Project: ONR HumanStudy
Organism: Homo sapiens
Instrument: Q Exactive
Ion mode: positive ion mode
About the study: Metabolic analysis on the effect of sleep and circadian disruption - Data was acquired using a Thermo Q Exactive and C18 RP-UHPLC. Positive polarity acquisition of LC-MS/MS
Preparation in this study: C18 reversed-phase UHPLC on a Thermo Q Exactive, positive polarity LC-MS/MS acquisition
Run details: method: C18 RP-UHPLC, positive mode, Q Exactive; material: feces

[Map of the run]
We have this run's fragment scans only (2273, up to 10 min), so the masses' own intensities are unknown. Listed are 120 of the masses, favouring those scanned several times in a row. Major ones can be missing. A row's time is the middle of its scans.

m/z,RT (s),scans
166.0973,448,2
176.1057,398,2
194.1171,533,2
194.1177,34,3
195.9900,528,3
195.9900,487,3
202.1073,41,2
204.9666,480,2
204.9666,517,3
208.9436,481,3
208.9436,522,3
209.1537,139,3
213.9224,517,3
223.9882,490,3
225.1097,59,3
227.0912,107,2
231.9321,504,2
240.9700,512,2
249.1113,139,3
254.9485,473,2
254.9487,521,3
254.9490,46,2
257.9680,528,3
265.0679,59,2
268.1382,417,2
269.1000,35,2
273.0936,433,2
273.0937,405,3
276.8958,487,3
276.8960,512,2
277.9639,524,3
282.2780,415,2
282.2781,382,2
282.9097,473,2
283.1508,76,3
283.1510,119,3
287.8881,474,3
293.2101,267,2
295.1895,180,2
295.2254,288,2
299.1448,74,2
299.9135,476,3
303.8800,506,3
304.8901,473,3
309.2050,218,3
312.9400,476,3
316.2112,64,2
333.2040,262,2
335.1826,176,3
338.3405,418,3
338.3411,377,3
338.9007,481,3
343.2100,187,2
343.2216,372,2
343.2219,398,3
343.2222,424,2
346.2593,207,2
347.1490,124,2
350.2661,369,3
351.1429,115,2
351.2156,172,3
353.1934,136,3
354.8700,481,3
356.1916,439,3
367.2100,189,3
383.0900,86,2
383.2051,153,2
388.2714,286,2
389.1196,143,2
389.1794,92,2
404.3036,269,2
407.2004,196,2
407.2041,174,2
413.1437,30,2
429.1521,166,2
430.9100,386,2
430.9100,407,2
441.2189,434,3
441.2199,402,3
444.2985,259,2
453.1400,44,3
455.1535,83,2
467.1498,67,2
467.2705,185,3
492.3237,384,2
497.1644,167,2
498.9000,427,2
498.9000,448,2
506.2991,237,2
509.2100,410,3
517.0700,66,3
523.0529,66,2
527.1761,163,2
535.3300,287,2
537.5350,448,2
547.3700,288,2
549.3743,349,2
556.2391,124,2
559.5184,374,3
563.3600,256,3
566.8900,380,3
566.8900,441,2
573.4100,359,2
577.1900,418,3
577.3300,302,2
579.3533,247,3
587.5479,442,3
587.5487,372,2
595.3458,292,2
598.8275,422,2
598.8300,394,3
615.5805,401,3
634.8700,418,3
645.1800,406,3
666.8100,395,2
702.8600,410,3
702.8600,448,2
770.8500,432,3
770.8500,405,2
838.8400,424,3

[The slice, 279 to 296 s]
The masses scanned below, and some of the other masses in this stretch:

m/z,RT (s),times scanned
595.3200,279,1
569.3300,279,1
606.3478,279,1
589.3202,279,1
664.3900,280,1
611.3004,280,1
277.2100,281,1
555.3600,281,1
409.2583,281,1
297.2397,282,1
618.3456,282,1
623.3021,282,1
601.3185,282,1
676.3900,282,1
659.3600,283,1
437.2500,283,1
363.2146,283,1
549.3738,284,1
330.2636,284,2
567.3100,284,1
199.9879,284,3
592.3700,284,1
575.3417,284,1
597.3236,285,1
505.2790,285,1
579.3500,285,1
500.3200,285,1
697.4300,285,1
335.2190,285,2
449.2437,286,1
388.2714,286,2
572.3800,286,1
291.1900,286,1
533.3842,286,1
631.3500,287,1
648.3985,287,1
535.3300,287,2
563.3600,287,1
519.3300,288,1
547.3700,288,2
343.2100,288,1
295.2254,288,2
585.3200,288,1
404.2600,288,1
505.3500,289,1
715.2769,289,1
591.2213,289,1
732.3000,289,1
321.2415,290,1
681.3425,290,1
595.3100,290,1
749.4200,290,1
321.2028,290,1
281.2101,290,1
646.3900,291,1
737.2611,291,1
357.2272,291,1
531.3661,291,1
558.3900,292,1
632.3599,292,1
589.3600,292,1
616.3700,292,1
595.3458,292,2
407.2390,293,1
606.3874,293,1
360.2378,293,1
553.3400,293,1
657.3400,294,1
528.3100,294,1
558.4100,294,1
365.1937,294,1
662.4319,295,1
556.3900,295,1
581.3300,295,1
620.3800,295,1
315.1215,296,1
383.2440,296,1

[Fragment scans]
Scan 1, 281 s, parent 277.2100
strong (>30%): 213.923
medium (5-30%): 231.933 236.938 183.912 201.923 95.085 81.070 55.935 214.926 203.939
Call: No annotation.

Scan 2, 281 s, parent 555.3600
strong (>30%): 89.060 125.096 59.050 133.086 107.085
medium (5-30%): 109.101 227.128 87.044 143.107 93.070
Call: By mass alone: 109.101 C8H13+, 89.060 C4H9O2+, 87.044 C4H7O2+, 59.050 C3H7O+.

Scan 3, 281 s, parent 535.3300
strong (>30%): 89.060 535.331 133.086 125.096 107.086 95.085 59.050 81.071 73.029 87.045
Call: By mass alone: 107.086 C8H11+, 95.085 C7H11+, 89.060 C4H9O2+, 87.045 C4H7O2+, 81.071 C6H9+, 73.029 C3H5O2+, 59.050 C3H7O+.

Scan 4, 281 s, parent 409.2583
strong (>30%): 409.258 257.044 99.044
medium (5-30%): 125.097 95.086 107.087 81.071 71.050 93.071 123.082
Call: Ion formula probably C21H38NaO6+. This ion alone may not settle the call.
Annotated peaks:
- 71.050 = C4H7O+
- 81.071 = C6H9+
- 93.071 = C7H9+
- 95.086 = C7H11+
- 99.044 = C5H7O2+
- 107.087 = C8H11+
- 123.082 = C8H11O+
- 409.258 = C21H38NaO6+ precursor

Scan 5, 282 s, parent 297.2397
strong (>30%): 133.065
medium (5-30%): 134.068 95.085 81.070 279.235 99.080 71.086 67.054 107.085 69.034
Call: Ion formula probably C18H33O3+.
Annotated peaks:
- 67.054 = C5H7+
- 69.034 = C4H5O+
- 71.086 = C5H11+
- 81.070 = C6H9+
- 95.085 = C7H11+
- 99.080 = C6H11O+
- 107.085 = C8H11+
- 133.065 = C9H9O+

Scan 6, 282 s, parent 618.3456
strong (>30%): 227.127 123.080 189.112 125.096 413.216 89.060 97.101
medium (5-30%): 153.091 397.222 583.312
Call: Ion formula probably C30H52NO12+. This ion alone may not settle the call.
Annotated peaks:
- 89.060 = C4H9O2+
- 97.101 = C7H13+
- 123.080 = C8H11O+
- 153.091 = C9H13O2+
- 189.112 = C9H17O4+
- 227.127 = C12H19O4+
- 397.222 = C21H33O7+
- 413.216 = C21H33O8+
- 583.312 = C30H47O11+

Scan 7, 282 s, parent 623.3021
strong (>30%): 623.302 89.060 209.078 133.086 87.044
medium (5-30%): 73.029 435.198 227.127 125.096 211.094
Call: Ion C30H48NaO12+, likely [M+Na]+ of C30H48O12; structure open. This ion alone may not settle the call.
Annotated peaks:
- 73.029 = C3H5O2+
- 87.044 = C4H7O2+
- 89.060 = C4H9O2+
- 133.086 = C6H13O3+
- 209.078 = C9H14NaO4+
- 211.094 = C9H16NaO4+
- 623.302 = C30H48NaO12+ precursor

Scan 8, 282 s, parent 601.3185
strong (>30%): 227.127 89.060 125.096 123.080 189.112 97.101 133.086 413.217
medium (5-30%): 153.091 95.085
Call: Comes out with scan 7, and the two masses fit one molecule, C30H48O12, as [M+Na]+ there and [M+H]+ here. The ion is then C30H49O12+.
Annotated peaks:
- 89.060 = C4H9O2+
- 95.085 = C7H11+
- 97.101 = C7H13+
- 123.080 = C8H11O+
- 133.086 = C6H13O3+
- 153.091 = C9H13O2+
- 189.112 = C9H17O4+
- 227.127 = C12H19O4+
- 413.217 = C21H33O8+

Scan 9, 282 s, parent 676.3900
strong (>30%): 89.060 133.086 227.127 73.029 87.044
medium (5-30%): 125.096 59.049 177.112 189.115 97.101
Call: Ion formula probably C33H58NO13+. A better scan would help confirm this.
Annotated peaks:
- 59.049 = C3H7O+
- 73.029 = C3H5O2+
- 87.044 = C4H7O2+
- 89.060 = C4H9O2+
- 97.101 = C7H13+
- 133.086 = C6H13O3+
- 177.112 = C8H17O4+
- 227.127 = C12H19O4+

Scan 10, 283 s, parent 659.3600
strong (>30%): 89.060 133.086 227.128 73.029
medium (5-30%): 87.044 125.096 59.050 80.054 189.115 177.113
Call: By mass alone: 89.060 C4H9O2+, 87.044 C4H7O2+, 73.029 C3H5O2+, 59.050 C3H7O+.

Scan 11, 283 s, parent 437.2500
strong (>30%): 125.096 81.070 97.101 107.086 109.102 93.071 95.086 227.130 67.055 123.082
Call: By mass alone: 123.082 C8H11O+, 109.102 C8H13+, 107.086 C8H11+, 97.101 C7H13+, 95.086 C7H11+, 93.071 C7H9+, 81.070 C6H9+, 67.055 C5H7+.

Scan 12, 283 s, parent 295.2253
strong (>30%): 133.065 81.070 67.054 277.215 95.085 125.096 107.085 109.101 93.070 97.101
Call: The ion is C18H31O3+.
Annotated peaks:
- 67.054 = C5H7+
- 81.070 = C6H9+
- 93.070 = C7H9+
- 95.085 = C7H11+
- 97.101 = C7H13+
- 107.085 = C8H11+
- 109.101 = C8H13+
- 133.065 = C9H9O+
- 277.215 = C18H29O2+

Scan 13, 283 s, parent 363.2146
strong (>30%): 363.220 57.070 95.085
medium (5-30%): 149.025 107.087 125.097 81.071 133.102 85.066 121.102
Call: By mass alone: 121.102 C9H13+, 107.087 C8H11+, 95.085 C7H11+, 81.071 C6H9+, 57.070 C4H9+.

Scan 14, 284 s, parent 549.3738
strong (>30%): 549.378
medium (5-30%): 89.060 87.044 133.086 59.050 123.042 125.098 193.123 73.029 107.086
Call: By mass alone: 107.086 C8H11+, 89.060 C4H9O2+, 87.044 C4H7O2+, 73.029 C3H5O2+, 59.050 C3H7O+. Candidate ion formulas, none certain: C27H53N2O9+, score 0.11.

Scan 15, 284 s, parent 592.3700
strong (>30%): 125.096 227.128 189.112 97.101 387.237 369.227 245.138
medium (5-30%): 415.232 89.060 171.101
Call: Ion C29H54NO11+, likely [M+NH4]+ of C29H50O11; structure open.
Annotated peaks:
- 89.060 = C4H9O2+
- 97.101 = C7H13+
- 171.101 = C9H15O3+
- 189.112 = C9H17O4+
- 227.128 = C12H19O4+
- 245.138 = C12H21O5+
- 369.227 = C20H33O6+
- 387.237 = C20H35O7+
- 415.232 = C21H35O8+

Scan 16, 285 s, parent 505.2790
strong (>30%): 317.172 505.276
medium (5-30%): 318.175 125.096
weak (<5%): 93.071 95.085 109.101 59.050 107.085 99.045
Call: Ion C26H42NaO8+, likely [M+Na]+ of C26H42O8; structure open.
Annotated peaks:
- 59.050 = C3H7O+
- 93.071 = C7H9+
- 95.085 = C7H11+
- 107.085 = C8H11+
- 109.101 = C8H13+
- 317.172 = C17H26NaO4+
- 505.276 = C26H42NaO8+ precursor

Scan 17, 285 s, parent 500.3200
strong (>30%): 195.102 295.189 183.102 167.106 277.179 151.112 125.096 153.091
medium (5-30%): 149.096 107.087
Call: Comes out with scan 16, and together they fit one molecule, C26H42O8, as [M+Na]+ there and [M+NH4]+ here. The ion is then C26H46NO8+.
Annotated peaks:
- 107.087 = C8H11+
- 149.096 = C10H13O+
- 151.112 = C10H15O+
- 153.091 = C9H13O2+
- 167.106 = C10H15O2+
- 183.102 = C10H15O3+
- 195.102 = C11H15O3+
- 277.179 = C17H25O3+
- 295.189 = C17H27O4+

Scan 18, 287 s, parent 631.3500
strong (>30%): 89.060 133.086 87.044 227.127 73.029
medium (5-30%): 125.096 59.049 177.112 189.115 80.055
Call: By mass alone: 89.060 C4H9O2+, 87.044 C4H7O2+, 73.029 C3H5O2+, 59.049 C3H7O+.

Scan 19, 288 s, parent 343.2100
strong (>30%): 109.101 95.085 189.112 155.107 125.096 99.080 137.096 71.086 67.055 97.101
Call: Ion C18H31O6+, likely [M+H]+ of C18H30O6; structure open.
Annotated peaks:
- 67.055 = C5H7+
- 71.086 = C5H11+
- 95.085 = C7H11+
- 97.101 = C7H13+
- 99.080 = C6H11O+
- 109.101 = C8H13+
- 137.096 = C9H13O+
- 155.107 = C9H15O2+
- 189.112 = C9H17O4+

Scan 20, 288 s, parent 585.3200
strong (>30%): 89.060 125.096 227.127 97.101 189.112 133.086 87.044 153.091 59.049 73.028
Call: Ion formula probably C30H49O11+.
Annotated peaks:
- 59.049 = C3H7O+
- 73.028 = C3H5O2+
- 87.044 = C4H7O2+
- 89.060 = C4H9O2+
- 97.101 = C7H13+
- 133.086 = C6H13O3+
- 153.091 = C9H13O2+
- 189.112 = C9H17O4+
- 227.127 = C12H19O4+

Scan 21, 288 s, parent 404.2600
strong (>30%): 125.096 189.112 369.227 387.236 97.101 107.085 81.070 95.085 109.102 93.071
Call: Ion C20H38NO7+, likely [M+NH4]+ of C20H34O7; structure open.
Annotated peaks:
- 81.070 = C6H9+
- 93.071 = C7H9+
- 95.085 = C7H11+
- 97.101 = C7H13+
- 107.085 = C8H11+
- 109.102 = C8H13+
- 189.112 = C9H17O4+
- 369.227 = C20H33O6+
- 387.236 = C20H35O7+

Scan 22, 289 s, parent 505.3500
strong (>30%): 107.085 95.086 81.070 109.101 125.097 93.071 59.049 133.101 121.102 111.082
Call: By mass alone: 133.101 C10H13+, 121.102 C9H13+, 111.082 C7H11O+, 109.101 C8H13+, 95.086 C7H11+, 93.071 C7H9+, 81.070 C6H9+, 59.049 C3H7O+. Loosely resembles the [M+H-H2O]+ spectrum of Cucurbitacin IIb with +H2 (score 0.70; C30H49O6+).

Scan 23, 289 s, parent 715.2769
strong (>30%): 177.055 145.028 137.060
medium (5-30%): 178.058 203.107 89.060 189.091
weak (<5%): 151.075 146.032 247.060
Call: Ion formula probably C40H43O12+.
Annotated peaks:
- 89.060 = C4H9O2+
- 137.060 = C8H9O2+
- 145.028 = C9H5O2+
- 151.075 = C9H11O2+
- 177.055 = C10H9O3+
- 189.091 = C12H13O2+
- 203.107 = C13H15O2+
- 247.060 = C13H11O5+

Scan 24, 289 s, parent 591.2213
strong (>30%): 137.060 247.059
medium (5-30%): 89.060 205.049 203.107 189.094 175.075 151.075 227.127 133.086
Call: By mass alone: 89.060 C4H9O2+.

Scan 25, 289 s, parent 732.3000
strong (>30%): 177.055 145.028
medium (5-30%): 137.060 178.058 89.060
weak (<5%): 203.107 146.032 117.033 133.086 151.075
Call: [M+NH4]+ of C40H42O12; best candidate, uncertain: COc1cc(C=CC(=O)OCC(Cc2ccc(O)c(OC)c2)C(COC(=O)C=Cc2ccc(O)c(OC)c2)Cc2ccc(O)c(OC)c2)ccc1O.
Annotated peaks:
- 89.060 = C4H9O2+
- 137.060 = C8H9O2+
- 145.028 = C9H5O2+
- 177.055 = C10H9O3+
Candidates for C40H42O12 [M+NH4]+, with the chance of each:
- COc1cc(C=CC(=O)OCC(Cc2ccc(O)c(OC)c2)C(COC(=O)C=Cc2ccc(O)c(OC)c2)Cc2ccc(O)c(OC)c2)ccc1O: 0.64
- COc1ccc(C=CC(=O)OCC(Cc2ccc(O)c(OC)c2)C(COC(=O)C=Cc2ccc(O)c(OC)c2)Cc2ccc(O)c(OC)c2)cc1O: 0.07
- other: 0.29

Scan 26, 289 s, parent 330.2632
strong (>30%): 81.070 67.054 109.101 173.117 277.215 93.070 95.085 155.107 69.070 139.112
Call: Ion C18H36NO4+, likely [M+NH4]+ of C18H32O4; structure open.
Annotated peaks:
- 67.054 = C5H7+
- 69.070 = C5H9+
- 81.070 = C6H9+
- 93.070 = C7H9+
- 95.085 = C7H11+
- 109.101 = C8H13+
- 139.112 = C9H15O+
- 155.107 = C9H15O2+
- 173.117 = C9H17O3+
- 277.215 = C18H29O2+

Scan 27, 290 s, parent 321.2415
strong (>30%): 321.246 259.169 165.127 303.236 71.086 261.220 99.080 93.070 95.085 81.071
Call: The ion is C20H33O3+.
Annotated peaks:
- 71.086 = C5H11+
- 81.071 = C6H9+
- 93.070 = C7H9+
- 95.085 = C7H11+
- 99.080 = C6H11O+
- 165.127 = C11H17O+
- 259.169 = C17H23O2+
- 261.220 = C18H29O+
- 321.246 = C20H33O3+ precursor

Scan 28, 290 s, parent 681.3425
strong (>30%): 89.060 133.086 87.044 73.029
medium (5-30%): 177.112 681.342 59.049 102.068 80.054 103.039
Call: By mass alone: 103.039 C4H7O3+, 89.060 C4H9O2+, 87.044 C4H7O2+, 73.029 C3H5O2+, 59.049 C3H7O+.

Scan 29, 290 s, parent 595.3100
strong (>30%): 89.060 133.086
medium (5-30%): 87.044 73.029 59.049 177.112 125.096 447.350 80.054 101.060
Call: Ion formula probably C29H48NaO11+. This ion alone may not settle the call.
Annotated peaks:
- 59.049 = C3H7O+
- 73.029 = C3H5O2+
- 87.044 = C4H7O2+
- 89.060 = C4H9O2+
- 101.060 = C5H9O2+
- 133.086 = C6H13O3+
- 177.112 = C8H17O4+

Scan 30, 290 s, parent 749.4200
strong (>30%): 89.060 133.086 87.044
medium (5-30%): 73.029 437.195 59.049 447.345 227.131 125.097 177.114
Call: By mass alone: 89.060 C4H9O2+, 87.044 C4H7O2+, 73.029 C3H5O2+, 59.049 C3H7O+.

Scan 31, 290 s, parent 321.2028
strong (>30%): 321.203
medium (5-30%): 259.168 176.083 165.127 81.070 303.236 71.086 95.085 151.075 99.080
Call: Ion formula probably C17H30NaO4+.
Annotated peaks:
- 71.086 = C5H11+
- 81.070 = C6H9+
- 95.085 = C7H11+
- 99.080 = C6H11O+
- 151.075 = C9H11O2+
- 165.127 = C11H17O+
- 321.203 = C17H30NaO4+ precursor

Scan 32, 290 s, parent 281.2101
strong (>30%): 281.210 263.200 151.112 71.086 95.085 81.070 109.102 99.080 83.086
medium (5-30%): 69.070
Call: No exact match. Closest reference: FA 18:3;O2 ([M+H-H2O]+ 293.2111), shifted by -12.0000 (-C). Ion formula C17H29O3+. The link is tentative.
Annotated peaks:
- 69.070 = C5H9+
- 71.086 = C5H11+
- 81.070 = C6H9+
- 83.086 = C6H11+
- 95.085 = C7H11+
- 99.080 = C6H11O+
- 109.102 = C8H13+
- 151.112 = C10H15O+
- 263.200 = C17H27O2+
- 281.210 = C17H29O3+ precursor

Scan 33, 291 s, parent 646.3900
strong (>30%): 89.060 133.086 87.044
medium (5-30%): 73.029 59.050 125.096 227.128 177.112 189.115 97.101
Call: By mass alone: 97.101 C7H13+, 89.060 C4H9O2+, 87.044 C4H7O2+, 73.029 C3H5O2+, 59.050 C3H7O+.

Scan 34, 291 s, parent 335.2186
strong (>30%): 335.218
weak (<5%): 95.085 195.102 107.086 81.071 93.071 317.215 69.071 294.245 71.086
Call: Comes out with scan 26, and together they fit one molecule, C18H32O4, as [M+NH4]+ there and [M+Na]+ here. Tentatively the lipid FA 18:2;O2 (C18H32O4, [M+Na]+).
Annotated peaks:
- 69.071 = C5H9+
- 71.086 = C5H11+
- 81.071 = C6H9+
- 93.071 = C7H9+
- 95.085 = C7H11+
- 107.086 = C8H11+
- 195.102 = C11H15O3+
- 335.218 = C18H32NaO4+ precursor

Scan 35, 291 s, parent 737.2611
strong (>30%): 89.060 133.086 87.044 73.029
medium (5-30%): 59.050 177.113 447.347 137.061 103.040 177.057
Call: Comes out with scan 25, and together they fit one molecule, C40H42O12, as [M+NH4]+ there and [M+Na]+ here. [M+Na]+ of C40H42O12; best candidate, uncertain: COc1cc(C=CC(=O)OCC(Cc2ccc(O)c(OC)c2)C(COC(=O)C=Cc2ccc(O)c(OC)c2)Cc2ccc(O)c(OC)c2)ccc1O. Class: Dibenzylbutane lignans. This ion alone may not settle the call.
Annotated peaks:
- 59.050 = C3H7O+
- 73.029 = C3H5O2+
- 87.044 = C4H7O2+
- 89.060 = C4H9O2+
- 103.040 = C4H7O3+
- 133.086 = C6H13O3+
- 137.061 = C8H9O2+
- 177.113 = C8H17O4+

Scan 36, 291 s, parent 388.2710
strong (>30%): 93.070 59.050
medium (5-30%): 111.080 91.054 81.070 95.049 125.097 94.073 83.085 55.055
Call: Ion C20H38NO6+, likely [M+NH4]+ of C20H34O6; structure open.
Annotated peaks:
- 55.055 = C4H7+
- 59.050 = C3H7O+
- 81.070 = C6H9+
- 83.085 = C6H11+
- 91.054 = C7H7+
- 93.070 = C7H9+
- 95.049 = C6H7O+
- 111.080 = C7H11O+

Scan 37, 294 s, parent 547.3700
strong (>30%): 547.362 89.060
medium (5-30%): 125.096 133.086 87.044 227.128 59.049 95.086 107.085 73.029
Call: By mass alone: 95.086 C7H11+, 89.060 C4H9O2+, 87.044 C4H7O2+, 73.029 C3H5O2+, 59.049 C3H7O+.

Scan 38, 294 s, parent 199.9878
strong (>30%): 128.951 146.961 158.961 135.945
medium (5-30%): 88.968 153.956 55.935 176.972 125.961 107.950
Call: Likely inorganic or metal-containing ion.

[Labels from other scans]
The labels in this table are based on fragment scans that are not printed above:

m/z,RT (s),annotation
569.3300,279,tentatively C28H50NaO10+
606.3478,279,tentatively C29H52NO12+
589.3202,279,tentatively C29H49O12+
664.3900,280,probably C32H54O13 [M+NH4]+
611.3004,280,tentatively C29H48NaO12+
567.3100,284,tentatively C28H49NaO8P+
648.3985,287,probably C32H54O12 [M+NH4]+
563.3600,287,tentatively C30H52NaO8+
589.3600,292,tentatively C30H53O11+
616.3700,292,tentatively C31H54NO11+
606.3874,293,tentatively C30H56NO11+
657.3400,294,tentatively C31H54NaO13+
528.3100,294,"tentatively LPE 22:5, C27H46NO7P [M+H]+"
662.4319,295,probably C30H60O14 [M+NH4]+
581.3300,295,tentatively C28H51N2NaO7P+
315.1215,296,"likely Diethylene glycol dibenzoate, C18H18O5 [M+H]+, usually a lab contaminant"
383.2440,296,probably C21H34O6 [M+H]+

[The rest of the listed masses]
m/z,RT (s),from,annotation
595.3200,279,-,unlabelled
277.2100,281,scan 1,unlabelled
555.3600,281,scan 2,unlabelled
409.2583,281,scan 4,tentatively C21H38NaO6+
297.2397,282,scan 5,tentatively C18H33O3+
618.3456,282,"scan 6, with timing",probably [M+NH4]+ of the molecule that gives 601.3185 (C30H48O12)
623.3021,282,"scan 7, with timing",probably [M+Na]+ of the molecule that gives 601.3185 (C30H48O12)
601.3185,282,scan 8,probably C30H48O12 [M+H]+
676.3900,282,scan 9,tentatively C33H58NO13+
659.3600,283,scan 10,unlabelled
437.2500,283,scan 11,unlabelled
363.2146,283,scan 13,unlabelled
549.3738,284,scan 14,unlabelled
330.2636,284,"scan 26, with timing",probably [M+NH4]+ of the molecule that gives 335.2190 (tentatively FA 18:2;O2)
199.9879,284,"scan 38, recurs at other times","probably an inorganic or metal-containing ion (perhaps background, or a peak's tail)"
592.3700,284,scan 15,probably C29H50O11 [M+NH4]+
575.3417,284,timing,probably [M+H]+ of the molecule that gives 592.3700 (C29H50O11)
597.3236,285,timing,probably [M+Na]+ of the molecule that gives 592.3700 (C29H50O11)
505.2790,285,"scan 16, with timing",probably [M+Na]+ of the molecule that gives 500.3200 (C26H42O8)
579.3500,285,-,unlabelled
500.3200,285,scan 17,probably C26H42O8 [M+NH4]+
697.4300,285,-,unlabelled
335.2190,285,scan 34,"tentatively FA 18:2;O2, C18H32O4 [M+Na]+"
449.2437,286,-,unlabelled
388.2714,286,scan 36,probably C20H34O6 [M+NH4]+
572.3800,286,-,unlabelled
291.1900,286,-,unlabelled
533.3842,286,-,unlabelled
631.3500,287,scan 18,unlabelled
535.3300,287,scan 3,unlabelled
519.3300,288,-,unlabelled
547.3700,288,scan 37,unlabelled
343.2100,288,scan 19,probably C18H30O6 [M+H]+
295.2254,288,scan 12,C18H31O3+
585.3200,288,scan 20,tentatively C30H49O11+
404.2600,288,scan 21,probably C20H34O7 [M+NH4]+
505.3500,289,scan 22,unlabelled
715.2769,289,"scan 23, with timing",probably [M+H]+ of the molecule that gives 732.3000 (C40H42O12)
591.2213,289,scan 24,unlabelled
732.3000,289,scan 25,"tentatively COc1cc(C=CC(=O)OCC(Cc2ccc(O)c(OC)c2)C(COC(=O)C=Cc2ccc(O)c(OC)c2)Cc2ccc(O)c(OC)c2)ccc1O, C40H42O12 [M+NH4]+"
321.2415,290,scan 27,C20H33O3+
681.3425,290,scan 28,unlabelled
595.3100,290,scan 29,tentatively C29H48NaO11+
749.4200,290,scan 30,unlabelled
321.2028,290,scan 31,tentatively C17H30NaO4+
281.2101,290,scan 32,C17H29O3+
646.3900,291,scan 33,unlabelled
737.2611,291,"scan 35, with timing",probably [M+Na]+ of the molecule that gives 732.3000 (C40H42O12)
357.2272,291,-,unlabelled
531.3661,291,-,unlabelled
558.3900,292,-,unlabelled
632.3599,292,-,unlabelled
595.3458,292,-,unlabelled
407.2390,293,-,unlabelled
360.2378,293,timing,probably [M+NH4]+ of the molecule that gives 343.2100 (C18H30O6)
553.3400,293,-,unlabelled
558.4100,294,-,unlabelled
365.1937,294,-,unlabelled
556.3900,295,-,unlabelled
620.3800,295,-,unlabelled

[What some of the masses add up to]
- At 282 s, 3 masses probably come from one molecule, C30H48O12: 601.3185 [M+H]+, 623.3021 [M+Na]+ and 618.3456 [M+NH4]+.
- At 284 s, 3 masses probably come from one molecule, C29H50O11: 592.3700 [M+NH4]+, 575.3417 [M+H]+ and 597.3236 [M+Na]+.
- At 285 s, 2 masses probably come from one molecule, C26H42O8: 500.3200 [M+NH4]+ and 505.2790 [M+Na]+.
- At 285 s, 2 masses probably come from one molecule, tentatively FA 18:2;O2 (C18H32O4): 335.2190 [M+Na]+ and 330.2636 [M+NH4]+.
- At 288 s, 2 masses probably come from one molecule, C18H30O6: 343.2100 [M+H]+ and 360.2378 [M+NH4]+.
- At 289 s, 3 masses probably come from one molecule, tentatively COc1cc(C=CC(=O)OCC(Cc2ccc(O)c(OC)c2)C(COC(=O)C=Cc2ccc(O)c(OC)c2)Cc2ccc(O)c(OC)c2)ccc1O (C40H42O12): 732.3000 [M+NH4]+, 715.2769 [M+H]+ and 737.2611 [M+Na]+.